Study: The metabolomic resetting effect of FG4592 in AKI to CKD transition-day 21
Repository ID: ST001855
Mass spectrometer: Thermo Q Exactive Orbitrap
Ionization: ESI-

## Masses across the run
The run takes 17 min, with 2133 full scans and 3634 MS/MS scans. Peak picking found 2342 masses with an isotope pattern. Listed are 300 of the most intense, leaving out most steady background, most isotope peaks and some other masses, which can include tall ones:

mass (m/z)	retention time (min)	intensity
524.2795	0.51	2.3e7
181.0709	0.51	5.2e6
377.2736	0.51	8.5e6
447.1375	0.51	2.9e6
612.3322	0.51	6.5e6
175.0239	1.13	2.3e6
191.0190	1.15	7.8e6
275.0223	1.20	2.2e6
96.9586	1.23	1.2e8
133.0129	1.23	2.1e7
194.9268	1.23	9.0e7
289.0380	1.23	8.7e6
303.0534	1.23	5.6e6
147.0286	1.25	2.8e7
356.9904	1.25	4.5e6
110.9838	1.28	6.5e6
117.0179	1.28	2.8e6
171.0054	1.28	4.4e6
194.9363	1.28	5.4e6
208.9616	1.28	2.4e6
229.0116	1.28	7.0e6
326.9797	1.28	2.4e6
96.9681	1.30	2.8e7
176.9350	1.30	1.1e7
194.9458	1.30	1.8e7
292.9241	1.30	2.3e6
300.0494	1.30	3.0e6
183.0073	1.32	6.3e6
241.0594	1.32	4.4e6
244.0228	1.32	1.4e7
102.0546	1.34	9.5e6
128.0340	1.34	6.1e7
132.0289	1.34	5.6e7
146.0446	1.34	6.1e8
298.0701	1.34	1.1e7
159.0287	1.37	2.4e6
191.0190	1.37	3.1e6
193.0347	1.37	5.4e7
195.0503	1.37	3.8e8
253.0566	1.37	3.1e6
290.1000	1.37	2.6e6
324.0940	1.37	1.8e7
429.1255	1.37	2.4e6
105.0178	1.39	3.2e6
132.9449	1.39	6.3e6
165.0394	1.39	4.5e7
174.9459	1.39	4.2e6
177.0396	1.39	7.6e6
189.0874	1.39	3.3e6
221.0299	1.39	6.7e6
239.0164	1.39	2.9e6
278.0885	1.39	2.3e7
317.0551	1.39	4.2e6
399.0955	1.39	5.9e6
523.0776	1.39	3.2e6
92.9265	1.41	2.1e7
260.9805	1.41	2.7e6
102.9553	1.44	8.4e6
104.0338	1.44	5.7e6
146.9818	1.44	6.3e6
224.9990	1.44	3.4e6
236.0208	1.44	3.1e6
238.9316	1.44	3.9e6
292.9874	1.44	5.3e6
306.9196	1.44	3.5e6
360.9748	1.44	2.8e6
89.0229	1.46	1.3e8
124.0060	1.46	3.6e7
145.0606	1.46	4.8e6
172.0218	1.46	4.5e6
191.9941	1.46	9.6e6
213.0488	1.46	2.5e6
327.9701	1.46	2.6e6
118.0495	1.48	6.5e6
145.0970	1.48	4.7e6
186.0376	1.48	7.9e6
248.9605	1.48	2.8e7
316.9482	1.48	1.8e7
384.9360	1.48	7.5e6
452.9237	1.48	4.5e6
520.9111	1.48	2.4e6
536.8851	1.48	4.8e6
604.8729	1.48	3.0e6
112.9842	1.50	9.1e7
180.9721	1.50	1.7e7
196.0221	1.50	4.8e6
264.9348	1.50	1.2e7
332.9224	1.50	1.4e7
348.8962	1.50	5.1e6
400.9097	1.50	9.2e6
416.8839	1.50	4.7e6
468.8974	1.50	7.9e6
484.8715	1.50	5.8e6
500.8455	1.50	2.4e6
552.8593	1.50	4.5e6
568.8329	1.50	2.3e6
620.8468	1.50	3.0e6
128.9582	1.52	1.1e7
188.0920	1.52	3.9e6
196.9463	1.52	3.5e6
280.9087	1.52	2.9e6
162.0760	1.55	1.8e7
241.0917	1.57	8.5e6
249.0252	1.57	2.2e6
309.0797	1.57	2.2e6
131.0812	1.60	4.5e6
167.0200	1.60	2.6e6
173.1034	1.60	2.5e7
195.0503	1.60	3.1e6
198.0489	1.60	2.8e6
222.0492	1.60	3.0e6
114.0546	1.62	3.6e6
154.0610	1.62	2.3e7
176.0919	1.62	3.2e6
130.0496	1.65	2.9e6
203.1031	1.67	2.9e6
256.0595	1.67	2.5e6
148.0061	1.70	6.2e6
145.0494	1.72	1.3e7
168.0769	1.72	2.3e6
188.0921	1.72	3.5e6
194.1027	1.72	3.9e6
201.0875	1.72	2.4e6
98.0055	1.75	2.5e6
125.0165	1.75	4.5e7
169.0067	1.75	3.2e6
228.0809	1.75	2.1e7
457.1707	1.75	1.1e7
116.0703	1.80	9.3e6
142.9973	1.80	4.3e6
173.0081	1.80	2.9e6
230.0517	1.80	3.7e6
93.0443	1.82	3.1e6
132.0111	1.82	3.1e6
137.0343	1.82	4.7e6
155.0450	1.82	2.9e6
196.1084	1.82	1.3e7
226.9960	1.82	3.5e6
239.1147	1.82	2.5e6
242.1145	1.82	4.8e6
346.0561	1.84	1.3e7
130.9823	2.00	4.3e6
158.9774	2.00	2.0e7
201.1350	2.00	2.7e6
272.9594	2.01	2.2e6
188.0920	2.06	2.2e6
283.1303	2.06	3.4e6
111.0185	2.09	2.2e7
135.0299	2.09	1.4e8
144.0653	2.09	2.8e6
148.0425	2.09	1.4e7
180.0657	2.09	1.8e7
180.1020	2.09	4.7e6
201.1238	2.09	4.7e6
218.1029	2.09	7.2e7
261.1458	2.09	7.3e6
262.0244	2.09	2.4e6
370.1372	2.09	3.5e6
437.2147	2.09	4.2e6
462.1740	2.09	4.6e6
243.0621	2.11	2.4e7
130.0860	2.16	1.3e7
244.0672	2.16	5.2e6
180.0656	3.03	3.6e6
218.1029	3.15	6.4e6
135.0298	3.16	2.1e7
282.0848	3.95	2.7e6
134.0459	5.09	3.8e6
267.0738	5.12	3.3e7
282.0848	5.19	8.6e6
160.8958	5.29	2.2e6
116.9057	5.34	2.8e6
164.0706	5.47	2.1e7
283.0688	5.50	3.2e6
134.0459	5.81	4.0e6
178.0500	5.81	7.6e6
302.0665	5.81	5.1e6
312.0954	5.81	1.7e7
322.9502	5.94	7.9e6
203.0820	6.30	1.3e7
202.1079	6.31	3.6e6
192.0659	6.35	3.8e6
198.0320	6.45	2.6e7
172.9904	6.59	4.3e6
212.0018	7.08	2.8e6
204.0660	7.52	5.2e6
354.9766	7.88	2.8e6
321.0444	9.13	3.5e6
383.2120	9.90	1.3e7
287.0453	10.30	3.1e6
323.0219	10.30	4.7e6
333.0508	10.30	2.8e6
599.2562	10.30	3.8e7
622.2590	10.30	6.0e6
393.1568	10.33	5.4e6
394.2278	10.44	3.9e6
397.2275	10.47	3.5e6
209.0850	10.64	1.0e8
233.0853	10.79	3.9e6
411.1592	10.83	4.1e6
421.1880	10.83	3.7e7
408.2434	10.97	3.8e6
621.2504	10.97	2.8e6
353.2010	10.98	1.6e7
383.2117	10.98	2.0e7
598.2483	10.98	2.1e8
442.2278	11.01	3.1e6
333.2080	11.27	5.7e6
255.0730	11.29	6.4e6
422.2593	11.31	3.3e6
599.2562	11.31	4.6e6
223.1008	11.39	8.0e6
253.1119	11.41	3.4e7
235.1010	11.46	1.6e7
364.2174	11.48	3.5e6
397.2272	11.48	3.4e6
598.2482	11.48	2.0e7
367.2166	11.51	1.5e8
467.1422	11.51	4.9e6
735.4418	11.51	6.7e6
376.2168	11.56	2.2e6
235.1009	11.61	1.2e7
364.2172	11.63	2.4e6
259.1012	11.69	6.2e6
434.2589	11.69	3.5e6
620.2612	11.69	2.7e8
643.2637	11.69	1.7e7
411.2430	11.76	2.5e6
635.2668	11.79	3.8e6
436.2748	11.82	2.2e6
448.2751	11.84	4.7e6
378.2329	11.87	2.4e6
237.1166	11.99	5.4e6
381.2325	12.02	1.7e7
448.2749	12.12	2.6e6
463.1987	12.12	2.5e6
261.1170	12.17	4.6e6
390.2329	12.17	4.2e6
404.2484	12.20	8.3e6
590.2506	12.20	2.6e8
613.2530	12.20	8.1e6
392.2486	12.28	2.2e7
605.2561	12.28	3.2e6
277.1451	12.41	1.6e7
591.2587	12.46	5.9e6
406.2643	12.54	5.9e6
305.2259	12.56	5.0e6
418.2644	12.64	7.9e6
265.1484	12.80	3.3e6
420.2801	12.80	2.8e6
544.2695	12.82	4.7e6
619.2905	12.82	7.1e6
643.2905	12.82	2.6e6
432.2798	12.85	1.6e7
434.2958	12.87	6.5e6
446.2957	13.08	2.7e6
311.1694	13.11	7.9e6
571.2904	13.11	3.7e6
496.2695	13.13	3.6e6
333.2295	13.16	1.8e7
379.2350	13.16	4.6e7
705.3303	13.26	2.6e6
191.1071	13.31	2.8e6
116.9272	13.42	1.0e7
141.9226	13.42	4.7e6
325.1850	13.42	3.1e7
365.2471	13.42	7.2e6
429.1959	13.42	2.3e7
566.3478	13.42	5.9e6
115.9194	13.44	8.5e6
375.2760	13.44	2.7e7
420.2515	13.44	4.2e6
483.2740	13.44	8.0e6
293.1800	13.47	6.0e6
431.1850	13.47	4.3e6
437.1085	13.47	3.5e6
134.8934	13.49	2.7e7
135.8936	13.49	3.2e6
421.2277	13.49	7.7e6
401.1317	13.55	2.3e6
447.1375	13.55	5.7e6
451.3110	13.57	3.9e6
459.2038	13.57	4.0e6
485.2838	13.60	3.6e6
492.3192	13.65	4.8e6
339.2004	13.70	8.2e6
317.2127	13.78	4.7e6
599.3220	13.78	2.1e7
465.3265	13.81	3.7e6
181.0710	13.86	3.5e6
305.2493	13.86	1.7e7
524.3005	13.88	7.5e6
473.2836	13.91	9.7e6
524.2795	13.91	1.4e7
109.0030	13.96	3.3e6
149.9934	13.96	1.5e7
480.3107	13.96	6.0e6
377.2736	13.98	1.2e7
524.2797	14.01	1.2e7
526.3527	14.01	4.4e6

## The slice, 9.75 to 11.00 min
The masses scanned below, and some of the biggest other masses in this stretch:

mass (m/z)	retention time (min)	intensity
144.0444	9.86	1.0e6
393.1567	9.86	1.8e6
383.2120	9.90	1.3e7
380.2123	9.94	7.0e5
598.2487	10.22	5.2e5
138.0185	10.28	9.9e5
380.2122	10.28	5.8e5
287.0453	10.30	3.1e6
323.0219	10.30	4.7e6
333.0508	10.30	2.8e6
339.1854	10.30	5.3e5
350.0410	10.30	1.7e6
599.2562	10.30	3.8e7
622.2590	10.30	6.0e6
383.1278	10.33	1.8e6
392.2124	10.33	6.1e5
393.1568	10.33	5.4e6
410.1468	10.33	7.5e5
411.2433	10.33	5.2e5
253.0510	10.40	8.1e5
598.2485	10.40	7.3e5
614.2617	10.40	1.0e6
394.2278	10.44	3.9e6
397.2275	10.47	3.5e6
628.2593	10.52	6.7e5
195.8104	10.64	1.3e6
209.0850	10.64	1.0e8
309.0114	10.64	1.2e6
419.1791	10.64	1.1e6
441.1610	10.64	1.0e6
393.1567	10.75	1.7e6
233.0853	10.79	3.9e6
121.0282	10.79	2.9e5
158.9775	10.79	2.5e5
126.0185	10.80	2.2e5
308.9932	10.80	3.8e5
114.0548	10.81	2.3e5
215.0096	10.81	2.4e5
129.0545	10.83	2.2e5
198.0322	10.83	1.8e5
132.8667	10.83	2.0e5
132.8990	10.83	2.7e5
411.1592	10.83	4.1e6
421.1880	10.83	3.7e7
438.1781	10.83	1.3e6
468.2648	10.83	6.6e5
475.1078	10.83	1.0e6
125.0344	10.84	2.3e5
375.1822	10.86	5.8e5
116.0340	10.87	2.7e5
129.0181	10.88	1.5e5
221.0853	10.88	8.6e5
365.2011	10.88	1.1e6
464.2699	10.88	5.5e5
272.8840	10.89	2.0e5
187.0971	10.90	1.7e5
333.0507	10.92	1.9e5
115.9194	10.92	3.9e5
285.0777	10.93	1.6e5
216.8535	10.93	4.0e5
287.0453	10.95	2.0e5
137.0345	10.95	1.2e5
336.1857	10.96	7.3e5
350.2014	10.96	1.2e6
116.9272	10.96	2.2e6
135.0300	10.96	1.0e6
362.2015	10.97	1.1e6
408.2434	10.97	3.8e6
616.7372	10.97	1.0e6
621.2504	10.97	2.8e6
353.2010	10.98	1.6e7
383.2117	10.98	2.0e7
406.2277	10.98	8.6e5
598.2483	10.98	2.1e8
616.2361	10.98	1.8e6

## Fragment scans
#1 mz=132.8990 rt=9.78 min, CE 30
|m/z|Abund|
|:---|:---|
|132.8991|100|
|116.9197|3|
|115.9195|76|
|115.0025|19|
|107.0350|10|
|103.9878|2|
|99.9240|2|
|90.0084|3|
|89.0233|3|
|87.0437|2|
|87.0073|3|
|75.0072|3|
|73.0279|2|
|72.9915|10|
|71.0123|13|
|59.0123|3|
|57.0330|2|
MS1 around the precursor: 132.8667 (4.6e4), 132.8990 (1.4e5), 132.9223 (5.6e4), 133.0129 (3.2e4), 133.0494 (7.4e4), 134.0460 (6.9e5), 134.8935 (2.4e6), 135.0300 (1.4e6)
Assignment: Unknown. The spectrum may be mixed.

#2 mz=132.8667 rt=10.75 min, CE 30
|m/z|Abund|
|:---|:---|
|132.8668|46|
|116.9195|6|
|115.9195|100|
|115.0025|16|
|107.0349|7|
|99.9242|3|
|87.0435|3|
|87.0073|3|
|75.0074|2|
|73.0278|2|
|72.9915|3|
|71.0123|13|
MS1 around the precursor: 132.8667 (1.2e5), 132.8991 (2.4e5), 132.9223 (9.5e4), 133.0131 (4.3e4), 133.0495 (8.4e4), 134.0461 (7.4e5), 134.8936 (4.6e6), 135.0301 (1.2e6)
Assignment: No annotation. The spectrum may be mixed.

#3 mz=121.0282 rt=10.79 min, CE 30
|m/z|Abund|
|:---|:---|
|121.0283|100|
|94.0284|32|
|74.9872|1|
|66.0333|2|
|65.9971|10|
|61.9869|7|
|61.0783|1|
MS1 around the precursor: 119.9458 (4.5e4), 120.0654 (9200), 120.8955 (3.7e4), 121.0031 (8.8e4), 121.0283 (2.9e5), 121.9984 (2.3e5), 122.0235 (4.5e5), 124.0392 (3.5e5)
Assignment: Ion formula probably C7H5O2-.

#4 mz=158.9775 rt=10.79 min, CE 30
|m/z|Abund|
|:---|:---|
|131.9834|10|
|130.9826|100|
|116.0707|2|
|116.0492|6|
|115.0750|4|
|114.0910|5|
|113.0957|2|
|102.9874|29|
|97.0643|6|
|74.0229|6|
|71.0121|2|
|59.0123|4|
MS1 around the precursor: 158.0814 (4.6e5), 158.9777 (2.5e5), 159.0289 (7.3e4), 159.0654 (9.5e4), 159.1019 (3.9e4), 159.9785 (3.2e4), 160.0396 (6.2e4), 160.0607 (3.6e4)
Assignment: Reads as magnesium adduct ion (MgC3H3O6-). This scan alone may not settle the call. Estimated probability 0.84. The spectrum may be mixed.

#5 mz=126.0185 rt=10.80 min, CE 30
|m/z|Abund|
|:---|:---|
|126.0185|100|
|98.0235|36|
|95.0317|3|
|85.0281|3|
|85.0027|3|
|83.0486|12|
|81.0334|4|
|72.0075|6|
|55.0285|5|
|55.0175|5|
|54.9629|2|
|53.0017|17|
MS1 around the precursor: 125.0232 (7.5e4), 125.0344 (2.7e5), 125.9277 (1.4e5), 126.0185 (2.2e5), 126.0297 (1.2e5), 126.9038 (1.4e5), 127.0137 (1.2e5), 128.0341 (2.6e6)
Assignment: Ion C5H4NO3-, likely [M-H]- of C5H5NO3; structure open. Estimated probability 0.77. The spectrum may be mixed.
Annotated peaks:
- m/z 126.0185 precursor
- m/z 98.0235 C4H4NO2- loss of CO
- m/z 72.0075 C2H2NO2- loss of C3H2O
- m/z 55.0175 C3H3O- loss of C2HNO2
- m/z 53.0017 C3HO- loss of C2H3NO2

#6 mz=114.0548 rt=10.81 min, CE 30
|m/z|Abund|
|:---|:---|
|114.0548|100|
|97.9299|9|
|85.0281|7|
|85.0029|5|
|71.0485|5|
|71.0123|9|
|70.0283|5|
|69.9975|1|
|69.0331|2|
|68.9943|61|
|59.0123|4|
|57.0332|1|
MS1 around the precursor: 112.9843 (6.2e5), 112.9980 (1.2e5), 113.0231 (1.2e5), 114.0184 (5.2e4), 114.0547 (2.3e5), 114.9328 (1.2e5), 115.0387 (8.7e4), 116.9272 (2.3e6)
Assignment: The ion is C5H8NO2-.

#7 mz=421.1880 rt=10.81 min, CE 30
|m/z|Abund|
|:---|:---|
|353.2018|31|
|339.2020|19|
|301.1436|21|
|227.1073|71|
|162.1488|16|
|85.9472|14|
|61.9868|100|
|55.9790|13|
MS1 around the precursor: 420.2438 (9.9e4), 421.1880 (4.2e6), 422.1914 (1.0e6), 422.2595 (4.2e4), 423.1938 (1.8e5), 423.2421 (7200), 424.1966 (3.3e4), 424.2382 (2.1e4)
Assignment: Tentative formulas, best first: C21H30N2O5P-, score 0.50. If C21H30N2O5P-: assigned ions: 227.1073 C15H15O2-, 162.1488 C8H20NO2-.

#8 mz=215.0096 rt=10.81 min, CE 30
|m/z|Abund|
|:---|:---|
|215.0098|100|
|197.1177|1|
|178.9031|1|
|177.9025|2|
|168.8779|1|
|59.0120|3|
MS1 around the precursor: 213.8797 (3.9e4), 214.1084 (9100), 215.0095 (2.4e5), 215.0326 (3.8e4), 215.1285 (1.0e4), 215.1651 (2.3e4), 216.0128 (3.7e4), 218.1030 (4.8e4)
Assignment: Reads as inorganic or metal-containing ion. This scan alone may not settle the call. Estimated probability 0.78.

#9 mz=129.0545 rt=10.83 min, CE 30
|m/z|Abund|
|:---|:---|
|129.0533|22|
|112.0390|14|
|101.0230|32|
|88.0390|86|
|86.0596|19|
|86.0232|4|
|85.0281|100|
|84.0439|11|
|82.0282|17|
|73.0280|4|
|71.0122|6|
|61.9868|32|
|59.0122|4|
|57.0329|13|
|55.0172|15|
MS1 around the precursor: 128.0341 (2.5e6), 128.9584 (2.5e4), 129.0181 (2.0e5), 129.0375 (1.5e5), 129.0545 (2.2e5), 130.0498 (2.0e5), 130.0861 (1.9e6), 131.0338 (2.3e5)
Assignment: Mass differences fit C2H4 to 101.0230. Low-mass fragments fit 88.0390 C3H6NO2-, 71.0122 C3H3O2-, 57.0329 C3H5O-, 55.0172 C3H3O-. The spectrum may be mixed.

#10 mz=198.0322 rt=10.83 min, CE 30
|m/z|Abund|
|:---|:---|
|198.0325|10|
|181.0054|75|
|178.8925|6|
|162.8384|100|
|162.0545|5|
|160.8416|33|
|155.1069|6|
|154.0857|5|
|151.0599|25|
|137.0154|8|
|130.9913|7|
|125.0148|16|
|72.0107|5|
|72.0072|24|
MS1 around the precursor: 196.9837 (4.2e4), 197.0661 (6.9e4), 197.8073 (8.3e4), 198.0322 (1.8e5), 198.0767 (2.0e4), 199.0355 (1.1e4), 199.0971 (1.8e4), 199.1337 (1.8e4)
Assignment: Ion C9H9ClNO2-, likely [M-H]- of C9H10ClNO2; structure open.

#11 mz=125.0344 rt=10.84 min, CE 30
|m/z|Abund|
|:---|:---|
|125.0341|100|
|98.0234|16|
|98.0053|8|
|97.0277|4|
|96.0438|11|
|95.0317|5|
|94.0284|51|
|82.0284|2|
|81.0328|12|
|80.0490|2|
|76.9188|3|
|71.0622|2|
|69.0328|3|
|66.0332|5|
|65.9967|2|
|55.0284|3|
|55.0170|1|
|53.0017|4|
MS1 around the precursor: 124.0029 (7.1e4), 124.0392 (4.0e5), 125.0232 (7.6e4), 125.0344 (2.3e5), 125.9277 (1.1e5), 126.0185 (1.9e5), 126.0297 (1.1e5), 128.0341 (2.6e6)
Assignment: Ion C5H5N2O2-, likely [M-H]- of C5H6N2O2; structure open.

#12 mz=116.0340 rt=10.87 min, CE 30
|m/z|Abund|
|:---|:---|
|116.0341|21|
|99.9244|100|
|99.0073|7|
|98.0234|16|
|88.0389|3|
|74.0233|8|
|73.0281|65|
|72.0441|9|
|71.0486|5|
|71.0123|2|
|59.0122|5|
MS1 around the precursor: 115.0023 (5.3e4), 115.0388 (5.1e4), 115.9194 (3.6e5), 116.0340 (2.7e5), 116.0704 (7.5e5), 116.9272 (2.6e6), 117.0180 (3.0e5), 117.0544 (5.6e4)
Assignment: Ion C4H6NO3-, likely [M-H]- of C4H7NO3; structure open. The spectrum may be mixed.

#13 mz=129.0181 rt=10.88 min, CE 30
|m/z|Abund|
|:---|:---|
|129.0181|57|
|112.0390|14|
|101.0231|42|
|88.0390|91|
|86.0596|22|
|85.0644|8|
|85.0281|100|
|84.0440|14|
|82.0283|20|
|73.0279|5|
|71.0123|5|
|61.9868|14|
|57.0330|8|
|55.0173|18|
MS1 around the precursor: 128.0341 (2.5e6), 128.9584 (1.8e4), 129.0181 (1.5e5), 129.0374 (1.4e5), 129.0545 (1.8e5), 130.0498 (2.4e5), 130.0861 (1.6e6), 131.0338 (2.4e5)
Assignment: Ion formula probably C5H5O4-. Possibly formed in the source. The spectrum may be mixed.

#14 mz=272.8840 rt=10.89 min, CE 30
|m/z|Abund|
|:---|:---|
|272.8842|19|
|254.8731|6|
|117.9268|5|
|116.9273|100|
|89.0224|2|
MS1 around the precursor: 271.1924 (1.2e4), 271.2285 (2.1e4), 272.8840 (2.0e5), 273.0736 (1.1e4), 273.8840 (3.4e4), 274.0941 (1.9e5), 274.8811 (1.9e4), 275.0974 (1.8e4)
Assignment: Reads as inorganic or metal-containing ion. Estimated probability 0.80.

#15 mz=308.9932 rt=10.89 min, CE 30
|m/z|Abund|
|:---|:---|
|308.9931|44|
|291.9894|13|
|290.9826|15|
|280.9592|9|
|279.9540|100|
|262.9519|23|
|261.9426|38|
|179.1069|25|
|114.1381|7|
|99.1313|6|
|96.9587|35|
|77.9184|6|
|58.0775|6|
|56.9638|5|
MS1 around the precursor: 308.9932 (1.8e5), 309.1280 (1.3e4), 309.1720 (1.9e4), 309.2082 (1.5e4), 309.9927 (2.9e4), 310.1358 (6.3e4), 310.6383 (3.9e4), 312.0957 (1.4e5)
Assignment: Reads as inorganic or metal-containing ion. Estimated probability 0.80.

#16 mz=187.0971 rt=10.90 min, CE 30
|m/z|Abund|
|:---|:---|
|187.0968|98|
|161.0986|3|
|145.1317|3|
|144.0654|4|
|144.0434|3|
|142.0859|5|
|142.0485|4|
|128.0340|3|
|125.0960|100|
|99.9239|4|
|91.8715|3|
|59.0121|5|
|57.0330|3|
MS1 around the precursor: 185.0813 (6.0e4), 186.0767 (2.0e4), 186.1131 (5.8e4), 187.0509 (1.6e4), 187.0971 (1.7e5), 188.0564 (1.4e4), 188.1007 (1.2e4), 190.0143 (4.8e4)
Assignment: Tentatively Azelaic acid, O=C(O)CCCCCCCC(=O)O (C9H16O4, [M-H]-). Estimated probability 0.53.
Candidates for C9H16O4 [M-H]-, with the chance of each:
- 0.53 Azelaic acid, O=C(O)CCCCCCCC(=O)O
- 0.06 3-ethylheptanedioic acid, CCC(CCCC(=O)O)CC(=O)O
- 0.05 3,4-dimethylheptanedioic acid, CC(CCC(=O)O)C(C)CC(=O)O
- 0.36 something else
Annotated peaks:
- m/z 187.0968 precursor
- m/z 125.0960 C8H13O- loss of CH2O3
- m/z 59.0121 C2H3O2-

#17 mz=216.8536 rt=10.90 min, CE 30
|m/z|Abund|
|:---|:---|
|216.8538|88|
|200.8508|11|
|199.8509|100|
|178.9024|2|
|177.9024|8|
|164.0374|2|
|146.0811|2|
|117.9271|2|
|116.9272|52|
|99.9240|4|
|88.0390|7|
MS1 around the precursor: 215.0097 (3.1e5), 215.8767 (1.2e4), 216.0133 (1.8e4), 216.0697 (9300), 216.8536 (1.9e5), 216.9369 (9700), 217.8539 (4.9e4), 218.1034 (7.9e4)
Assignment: Reads as inorganic or metal-containing ion. Estimated probability 0.80.

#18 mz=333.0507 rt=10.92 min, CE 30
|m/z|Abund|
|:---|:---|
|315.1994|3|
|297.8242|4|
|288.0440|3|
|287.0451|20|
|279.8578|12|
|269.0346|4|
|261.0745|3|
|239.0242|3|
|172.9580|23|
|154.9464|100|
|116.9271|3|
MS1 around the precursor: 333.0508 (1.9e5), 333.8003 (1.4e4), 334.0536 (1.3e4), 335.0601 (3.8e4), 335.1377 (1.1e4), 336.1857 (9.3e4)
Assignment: Reads as inorganic or metal-containing ion. Estimated probability 0.80.

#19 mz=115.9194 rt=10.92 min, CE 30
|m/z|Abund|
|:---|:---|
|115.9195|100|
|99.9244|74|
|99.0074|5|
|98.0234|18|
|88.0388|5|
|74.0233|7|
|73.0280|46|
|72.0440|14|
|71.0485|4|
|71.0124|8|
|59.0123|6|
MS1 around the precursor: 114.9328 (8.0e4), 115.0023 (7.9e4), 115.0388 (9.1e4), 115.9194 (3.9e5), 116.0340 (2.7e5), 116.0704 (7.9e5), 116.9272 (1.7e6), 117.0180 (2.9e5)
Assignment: No confident match or formula. The spectrum may be mixed.

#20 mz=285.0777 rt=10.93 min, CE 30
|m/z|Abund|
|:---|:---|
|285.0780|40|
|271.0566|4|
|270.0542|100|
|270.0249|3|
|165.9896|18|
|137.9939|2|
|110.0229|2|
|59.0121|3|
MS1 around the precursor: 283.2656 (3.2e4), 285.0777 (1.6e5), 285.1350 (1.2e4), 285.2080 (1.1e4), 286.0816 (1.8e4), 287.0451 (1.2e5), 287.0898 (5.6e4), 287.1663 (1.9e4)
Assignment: Reads as iron adduct ion (FeC13H20NONa-). Estimated probability 0.64.

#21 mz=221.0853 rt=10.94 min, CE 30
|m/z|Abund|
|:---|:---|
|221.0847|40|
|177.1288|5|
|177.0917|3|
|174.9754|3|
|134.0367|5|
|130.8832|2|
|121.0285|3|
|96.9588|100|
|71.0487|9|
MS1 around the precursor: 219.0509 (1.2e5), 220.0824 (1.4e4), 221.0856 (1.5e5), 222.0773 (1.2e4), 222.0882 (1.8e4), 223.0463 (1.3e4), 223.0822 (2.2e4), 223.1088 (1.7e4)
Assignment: Tentative formulas, best first: C9H17O4S-, score 0.57. The first would be C9H18O4S as [M-H]-. If C9H17O4S-: fragments: 96.9588 HO4S-, 71.0487 C4H7O-.

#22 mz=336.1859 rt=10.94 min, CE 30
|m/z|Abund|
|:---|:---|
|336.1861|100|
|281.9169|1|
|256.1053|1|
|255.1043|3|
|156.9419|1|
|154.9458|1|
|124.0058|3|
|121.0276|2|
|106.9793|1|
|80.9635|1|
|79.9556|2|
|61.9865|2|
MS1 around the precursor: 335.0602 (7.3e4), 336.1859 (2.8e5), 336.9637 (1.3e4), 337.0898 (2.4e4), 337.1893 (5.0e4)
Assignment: Tentative formulas, best first: C15H30NO5S-, score 0.24.

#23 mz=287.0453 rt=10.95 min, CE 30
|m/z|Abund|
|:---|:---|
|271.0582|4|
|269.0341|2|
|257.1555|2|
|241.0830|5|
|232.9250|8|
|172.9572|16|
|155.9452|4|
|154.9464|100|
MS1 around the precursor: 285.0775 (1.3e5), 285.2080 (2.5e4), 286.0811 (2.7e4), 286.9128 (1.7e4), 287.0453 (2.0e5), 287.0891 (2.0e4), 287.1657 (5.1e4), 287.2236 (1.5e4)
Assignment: Reads as inorganic or metal-containing ion. Estimated probability 0.80.

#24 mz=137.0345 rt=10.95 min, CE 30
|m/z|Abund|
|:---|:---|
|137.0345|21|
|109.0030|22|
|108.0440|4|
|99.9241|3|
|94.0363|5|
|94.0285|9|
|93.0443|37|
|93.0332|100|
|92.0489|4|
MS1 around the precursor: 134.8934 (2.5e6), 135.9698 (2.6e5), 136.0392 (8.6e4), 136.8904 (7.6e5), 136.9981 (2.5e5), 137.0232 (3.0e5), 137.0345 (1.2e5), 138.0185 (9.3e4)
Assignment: Ion formula probably C6H5N2O2-. The spectrum may be mixed.

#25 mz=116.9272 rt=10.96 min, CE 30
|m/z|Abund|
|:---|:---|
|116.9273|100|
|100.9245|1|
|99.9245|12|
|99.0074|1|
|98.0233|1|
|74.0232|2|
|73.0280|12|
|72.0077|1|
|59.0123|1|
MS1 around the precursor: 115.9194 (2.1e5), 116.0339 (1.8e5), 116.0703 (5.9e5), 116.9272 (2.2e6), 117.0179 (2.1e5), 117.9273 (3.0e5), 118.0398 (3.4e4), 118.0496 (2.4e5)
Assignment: Unassigned.

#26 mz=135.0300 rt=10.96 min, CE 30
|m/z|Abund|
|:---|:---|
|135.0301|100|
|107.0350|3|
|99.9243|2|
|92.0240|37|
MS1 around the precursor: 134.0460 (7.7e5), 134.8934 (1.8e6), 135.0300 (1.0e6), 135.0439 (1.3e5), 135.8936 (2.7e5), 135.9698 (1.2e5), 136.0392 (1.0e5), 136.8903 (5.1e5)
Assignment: The ion is C5H3N4O-. This scan alone may not settle the call. Estimated probability 0.90. The spectrum may be mixed.
Annotated peaks:
- m/z 135.0301 precursor
- m/z 107.0350 C4H3N4- loss of CO
- m/z 92.0240 C4H2N3- loss of HNCO

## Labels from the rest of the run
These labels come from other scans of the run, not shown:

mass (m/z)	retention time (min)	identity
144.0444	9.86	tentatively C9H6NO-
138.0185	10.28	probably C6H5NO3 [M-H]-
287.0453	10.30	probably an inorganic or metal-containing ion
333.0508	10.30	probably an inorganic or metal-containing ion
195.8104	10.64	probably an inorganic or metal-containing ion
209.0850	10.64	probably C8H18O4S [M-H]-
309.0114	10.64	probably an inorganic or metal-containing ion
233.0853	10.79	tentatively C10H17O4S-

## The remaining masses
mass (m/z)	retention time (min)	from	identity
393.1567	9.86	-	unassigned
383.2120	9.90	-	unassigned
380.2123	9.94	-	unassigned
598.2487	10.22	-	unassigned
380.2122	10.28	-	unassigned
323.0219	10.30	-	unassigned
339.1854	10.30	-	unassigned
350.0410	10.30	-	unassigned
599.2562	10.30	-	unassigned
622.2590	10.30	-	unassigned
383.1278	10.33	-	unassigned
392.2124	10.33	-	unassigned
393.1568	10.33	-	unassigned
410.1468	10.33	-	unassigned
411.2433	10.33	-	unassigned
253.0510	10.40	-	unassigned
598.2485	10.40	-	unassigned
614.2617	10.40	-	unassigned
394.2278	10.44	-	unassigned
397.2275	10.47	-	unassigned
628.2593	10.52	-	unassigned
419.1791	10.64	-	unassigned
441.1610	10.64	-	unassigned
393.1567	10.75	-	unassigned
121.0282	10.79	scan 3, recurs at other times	tentatively C7H5O2- (perhaps background, or a peak's tail)
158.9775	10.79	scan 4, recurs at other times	probably a magnesium adduct ion (perhaps background, or a peak's tail)
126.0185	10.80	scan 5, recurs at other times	probably C5H5NO3 [M-H]- (the spectrum may be mixed) (perhaps background, or a peak's tail)
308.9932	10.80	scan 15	probably an inorganic or metal-containing ion
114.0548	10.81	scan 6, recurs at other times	probably C5H8NO2- (perhaps background, or a peak's tail)
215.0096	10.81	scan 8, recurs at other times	probably an inorganic or metal-containing ion (perhaps background, or a peak's tail)
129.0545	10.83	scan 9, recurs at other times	unassigned (perhaps background, or a peak's tail)
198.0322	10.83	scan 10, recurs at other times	probably C9H10ClNO2 [M-H]- (perhaps background, or a peak's tail)
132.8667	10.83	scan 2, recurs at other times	unassigned (perhaps background, or a peak's tail)
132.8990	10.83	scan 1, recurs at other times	unassigned (perhaps background, or a peak's tail)
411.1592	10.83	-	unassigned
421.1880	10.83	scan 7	unassigned
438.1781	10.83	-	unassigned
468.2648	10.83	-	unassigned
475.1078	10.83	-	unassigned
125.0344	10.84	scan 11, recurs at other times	probably C5H6N2O2 [M-H]- (perhaps background, or a peak's tail)
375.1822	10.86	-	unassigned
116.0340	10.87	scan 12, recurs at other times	probably C4H7NO3 [M-H]- (the spectrum may be mixed) (perhaps background, or a peak's tail)
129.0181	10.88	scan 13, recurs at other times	tentatively C5H5O4- (the spectrum may be mixed) (perhaps background, or a peak's tail)
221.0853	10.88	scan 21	unassigned
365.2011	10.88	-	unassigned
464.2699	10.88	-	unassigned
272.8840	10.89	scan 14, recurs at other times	probably an inorganic or metal-containing ion (perhaps background, or a peak's tail)
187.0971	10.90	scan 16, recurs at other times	tentatively Azelaic acid, C9H16O4 [M-H]- (perhaps background, or a peak's tail)
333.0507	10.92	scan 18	probably an inorganic or metal-containing ion
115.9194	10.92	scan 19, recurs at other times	unassigned (perhaps background, or a peak's tail)
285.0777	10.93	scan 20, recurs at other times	probably an iron adduct ion (perhaps background, or a peak's tail)
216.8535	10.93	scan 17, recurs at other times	probably an inorganic or metal-containing ion (perhaps background, or a peak's tail)
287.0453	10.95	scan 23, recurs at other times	probably an inorganic or metal-containing ion (perhaps background, or a peak's tail)
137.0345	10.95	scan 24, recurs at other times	tentatively C6H5N2O2- (the spectrum may be mixed) (perhaps background, or a peak's tail)
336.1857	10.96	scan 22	unassigned
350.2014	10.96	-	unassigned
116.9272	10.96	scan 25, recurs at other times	unassigned (perhaps background, or a peak's tail)
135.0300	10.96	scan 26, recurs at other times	probably C5H3N4O- (the spectrum may be mixed) (perhaps background, or a peak's tail)
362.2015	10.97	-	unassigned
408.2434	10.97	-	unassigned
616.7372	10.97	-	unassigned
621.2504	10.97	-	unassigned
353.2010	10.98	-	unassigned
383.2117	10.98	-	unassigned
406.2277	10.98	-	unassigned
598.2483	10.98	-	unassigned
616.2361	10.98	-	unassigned